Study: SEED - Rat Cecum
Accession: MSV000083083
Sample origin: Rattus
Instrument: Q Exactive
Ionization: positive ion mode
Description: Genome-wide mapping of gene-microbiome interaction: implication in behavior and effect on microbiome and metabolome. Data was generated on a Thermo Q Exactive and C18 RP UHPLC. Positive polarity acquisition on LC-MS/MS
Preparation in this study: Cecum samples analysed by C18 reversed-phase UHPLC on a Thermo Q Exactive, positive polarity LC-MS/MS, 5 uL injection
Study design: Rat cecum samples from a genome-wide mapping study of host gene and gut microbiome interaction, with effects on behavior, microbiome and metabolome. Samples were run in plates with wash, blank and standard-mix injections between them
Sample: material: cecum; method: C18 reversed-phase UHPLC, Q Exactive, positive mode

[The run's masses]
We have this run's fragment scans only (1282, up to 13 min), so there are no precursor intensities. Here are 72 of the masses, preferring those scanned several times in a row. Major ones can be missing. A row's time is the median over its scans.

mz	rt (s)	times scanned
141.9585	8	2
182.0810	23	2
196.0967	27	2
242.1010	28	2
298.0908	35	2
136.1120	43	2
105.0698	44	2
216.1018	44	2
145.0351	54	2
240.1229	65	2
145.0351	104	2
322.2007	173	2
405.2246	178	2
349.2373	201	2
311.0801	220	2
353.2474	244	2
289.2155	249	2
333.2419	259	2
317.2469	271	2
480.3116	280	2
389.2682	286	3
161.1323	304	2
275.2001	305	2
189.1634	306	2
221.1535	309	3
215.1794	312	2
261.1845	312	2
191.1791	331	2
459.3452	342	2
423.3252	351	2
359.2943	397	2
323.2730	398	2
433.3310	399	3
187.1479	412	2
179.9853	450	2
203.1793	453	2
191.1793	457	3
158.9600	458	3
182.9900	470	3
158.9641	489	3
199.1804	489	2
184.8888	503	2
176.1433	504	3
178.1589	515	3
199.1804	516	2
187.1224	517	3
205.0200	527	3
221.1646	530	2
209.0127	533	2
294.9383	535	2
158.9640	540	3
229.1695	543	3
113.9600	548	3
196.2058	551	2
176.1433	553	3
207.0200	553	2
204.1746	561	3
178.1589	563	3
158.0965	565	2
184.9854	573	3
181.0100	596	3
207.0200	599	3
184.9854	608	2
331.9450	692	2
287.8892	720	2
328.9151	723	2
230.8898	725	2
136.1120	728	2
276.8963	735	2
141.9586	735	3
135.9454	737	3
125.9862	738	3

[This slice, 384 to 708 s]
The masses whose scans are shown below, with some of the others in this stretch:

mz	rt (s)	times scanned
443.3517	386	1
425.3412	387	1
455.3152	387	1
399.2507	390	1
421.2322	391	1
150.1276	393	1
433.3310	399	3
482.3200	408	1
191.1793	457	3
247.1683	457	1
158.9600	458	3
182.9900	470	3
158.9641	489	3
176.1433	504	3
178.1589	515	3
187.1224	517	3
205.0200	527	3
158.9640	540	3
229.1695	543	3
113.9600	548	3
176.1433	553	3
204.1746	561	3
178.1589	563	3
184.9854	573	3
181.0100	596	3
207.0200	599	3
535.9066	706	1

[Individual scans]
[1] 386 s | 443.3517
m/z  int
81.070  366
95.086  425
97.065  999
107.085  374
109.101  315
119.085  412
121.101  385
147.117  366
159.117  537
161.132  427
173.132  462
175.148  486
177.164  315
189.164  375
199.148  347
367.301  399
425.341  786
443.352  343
Level 3: related to the [M+H]+ ion of 22-Hydoxy-2-hopen-1-one, CC(C)(O)C1CCC2(C)C1CCC1(C)C2CCC2C3(C)C(=O)C=CC(C)(C)C3CCC21C, with +O -CH2 (+1.9793 Da). (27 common, 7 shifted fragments) So [M+H]+ of C29H46O3. The link is tentative.
Peaks:
- 81.070: C6H9+
- 95.086: C7H11+
- 97.065: C6H9O+
- 107.085: C8H11+
- 109.101: C8H13+
- 119.085: C9H11+
- 121.101: C9H13+
- 147.117: C11H15+
- 159.117: C12H15+
- 161.132: C12H17+
- 173.132: C13H17+
- 175.148: C13H19+
- 177.164: C13H21+
- 189.164: C14H21+
- 199.148: C15H19+
- 367.301: C26H39O+ loss of C3H8O2
- 425.341: C29H45O2+ loss of H2O
- 443.352: C29H47O3+ precursor

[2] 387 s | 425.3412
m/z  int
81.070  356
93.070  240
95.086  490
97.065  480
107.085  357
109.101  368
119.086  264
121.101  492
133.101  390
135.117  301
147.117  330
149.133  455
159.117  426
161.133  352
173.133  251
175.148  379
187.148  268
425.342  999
Elutes with scan 1, and together they fit one molecule, C29H46O3, as [M+H]+ there and [M+H-H2O]+ here. The ion is then C29H45O2+.
Peaks:
- 81.070: C6H9+
- 93.070: C7H9+
- 95.086: C7H11+
- 97.065: C6H9O+
- 107.085: C8H11+
- 109.101: C8H13+
- 119.086: C9H11+
- 121.101: C9H13+
- 133.101: C10H13+
- 135.117: C10H15+
- 147.117: C11H15+
- 149.133: C11H17+
- 159.117: C12H15+
- 161.133: C12H17+
- 173.133: C13H17+
- 175.148: C13H19+
- 187.148: C14H19+
- 425.342: C29H45O2+ precursor

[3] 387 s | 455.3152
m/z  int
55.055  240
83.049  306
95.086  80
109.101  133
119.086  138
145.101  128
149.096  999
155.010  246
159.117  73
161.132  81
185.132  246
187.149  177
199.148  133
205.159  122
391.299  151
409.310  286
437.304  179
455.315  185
Ion formula C29H43O4+; adduct and structure open. (p = 0.98).
Peaks:
- 55.055: C4H7+
- 83.049: C5H7O+
- 95.086: C7H11+
- 109.101: C8H13+
- 119.086: C9H11+
- 145.101: C11H13+
- 149.096: C10H13O+
- 159.117: C12H15+
- 161.132: C12H17+
- 185.132: C14H17+
- 199.148: C15H19+
- 205.159: C14H21O+
- 391.299: C28H39O+ loss of CH2O2 + H2O
- 409.310: C28H41O2+ loss of CH2O2
- 437.304: C29H41O3+ loss of H2O
- 455.315: C29H43O4+ precursor

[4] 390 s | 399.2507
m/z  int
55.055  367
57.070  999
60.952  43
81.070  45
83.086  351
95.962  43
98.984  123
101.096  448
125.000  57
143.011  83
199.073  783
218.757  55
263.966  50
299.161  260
C18H39O7P, seen as [M+H]+; assigned to Tri(butoxyethyl)phosphate, CCCCOCCOP(=O)(OCCOCCCC)OCCOCCCC. (p = 0.97). Likely class: Organic phosphoric acids and derivatives.
Peaks:
- 55.055: C4H7+
- 57.070: C4H9+
- 81.070: C6H9+
- 83.086: C6H11+
- 98.984: H4O4P+
- 101.096: C6H13O+
- 125.000: C2H6O4P+
- 143.011: C2H8O5P+
- 199.073: C6H16O5P+
- 299.161: C12H28O6P+ loss of C6H12O
Possible structures for C18H39O7P [M+H]+ (probability):
- Tri(butoxyethyl)phosphate, CCCCOCCOP(=O)(OCCOCCCC)OCCOCCCC (0.97)
- other (0.03)

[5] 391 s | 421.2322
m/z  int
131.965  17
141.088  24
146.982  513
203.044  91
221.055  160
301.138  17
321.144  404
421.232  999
Appears at about the same time as scan 4, and together they fit one molecule, C18H39O7P, as [M+H]+ there and [M+Na]+ here. The ion is then C18H39NaO7P+.
Peaks:
- 141.088: C6H14NaO2+
- 146.982: C2H5NaO4P+
- 203.044: C6H13NaO4P+
- 221.055: C6H15NaO5P+
- 321.144: C12H27NaO6P+ loss of C6H12O
- 421.232: C18H39NaO7P+ precursor
Possible structures for C18H39O7P [M+Na]+ (probability):
- Tri(butoxyethyl)phosphate, CCCCOCCOP(=O)(OCCOCCCC)OCCOCCCC (0.17)
- other (0.83)

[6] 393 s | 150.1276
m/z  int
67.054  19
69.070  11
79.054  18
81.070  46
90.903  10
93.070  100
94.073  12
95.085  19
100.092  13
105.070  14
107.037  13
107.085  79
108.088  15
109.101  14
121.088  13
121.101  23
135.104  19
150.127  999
Ion formula C10H16N+; adduct and structure open. (p = 1.00).
Peaks:
- 67.054: C5H7+ loss of C5H9N
- 69.070: C5H9+ loss of C5H7N
- 79.054: C6H7+ loss of C4H9N
- 81.070: C6H9+ loss of C4H7N
- 93.070: C7H9+ loss of C3H7N
- 95.085: C7H11+ loss of C3H5N
- 105.070: C8H9+ loss of C2H7N
- 107.085: C8H11+ loss of C2H5N
- 109.101: C8H13+ loss of C2H3N
- 121.088: C8H11N+•
- 121.101: C9H13+ loss of CH3N
- 135.104: C9H13N+•
- 150.127: C10H16N+ precursor

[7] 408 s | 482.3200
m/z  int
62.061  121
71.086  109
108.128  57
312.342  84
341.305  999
Small ions: 71.086 C5H11+, 62.061 C2H8NO+.

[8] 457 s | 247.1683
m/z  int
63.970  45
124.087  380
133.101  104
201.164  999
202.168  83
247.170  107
Best ion formula, uncertain: C16H23O2+. (p = 0.85).
Peaks:
- 133.101: C10H13+ loss of C6H10O2
- 201.164: C15H21+ loss of CH2O2
- 247.170: C16H23O2+ precursor
Possible structures for C16H22O2 [M+H]+ (probability):
- 2-[4-[(1R,2R)-2-methylcyclohexyl]phenyl]propanoic acid, CC(C(=O)O)c1ccc(C2CCCCC2C)cc1 (0.09)
- CC1CC2CC1C1C2C2CC1C1(CCOC1=O)C2 (0.07)
- other (0.84)

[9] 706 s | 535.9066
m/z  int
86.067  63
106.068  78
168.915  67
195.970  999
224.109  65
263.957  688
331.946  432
Likely inorganic or metal-containing ion. (p = 0.80)

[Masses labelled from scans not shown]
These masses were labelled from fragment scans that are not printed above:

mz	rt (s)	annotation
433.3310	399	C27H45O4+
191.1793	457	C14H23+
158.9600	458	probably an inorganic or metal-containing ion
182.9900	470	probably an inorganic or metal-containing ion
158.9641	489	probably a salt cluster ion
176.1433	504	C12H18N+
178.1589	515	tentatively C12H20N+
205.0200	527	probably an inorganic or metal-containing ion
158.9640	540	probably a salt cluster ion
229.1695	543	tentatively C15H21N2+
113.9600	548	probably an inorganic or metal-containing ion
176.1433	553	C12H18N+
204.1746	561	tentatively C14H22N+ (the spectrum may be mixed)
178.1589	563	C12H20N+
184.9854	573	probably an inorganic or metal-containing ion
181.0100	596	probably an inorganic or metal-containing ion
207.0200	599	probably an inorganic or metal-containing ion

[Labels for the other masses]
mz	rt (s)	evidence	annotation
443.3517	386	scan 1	probably C29H46O3 [M+H]+
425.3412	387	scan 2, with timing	probably [M+H-H2O]+ of the molecule that gives 443.3517 (C29H46O3)
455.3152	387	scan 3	C29H43O4+
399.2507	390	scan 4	Tri(butoxyethyl)phosphate, C18H39O7P [M+H]+, usually a lab contaminant
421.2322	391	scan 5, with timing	probably [M+Na]+ of the molecule that gives 399.2507 (Tri(butoxyethyl)phosphate), usually a lab contaminant
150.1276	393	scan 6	C10H16N+
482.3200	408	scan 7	unknown
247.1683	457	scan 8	tentatively C16H23O2+
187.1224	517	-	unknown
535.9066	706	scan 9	probably an inorganic or metal-containing ion

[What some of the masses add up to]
- At 386 s, 2 masses probably come from one molecule, C29H46O3: 443.3517 [M+H]+ and 425.3412 [M+H-H2O]+.
- At 390 s, 2 masses probably come from one molecule, Tri(butoxyethyl)phosphate (C18H39O7P), usually a lab contaminant: 399.2507 [M+H]+ and 421.2322 [M+Na]+.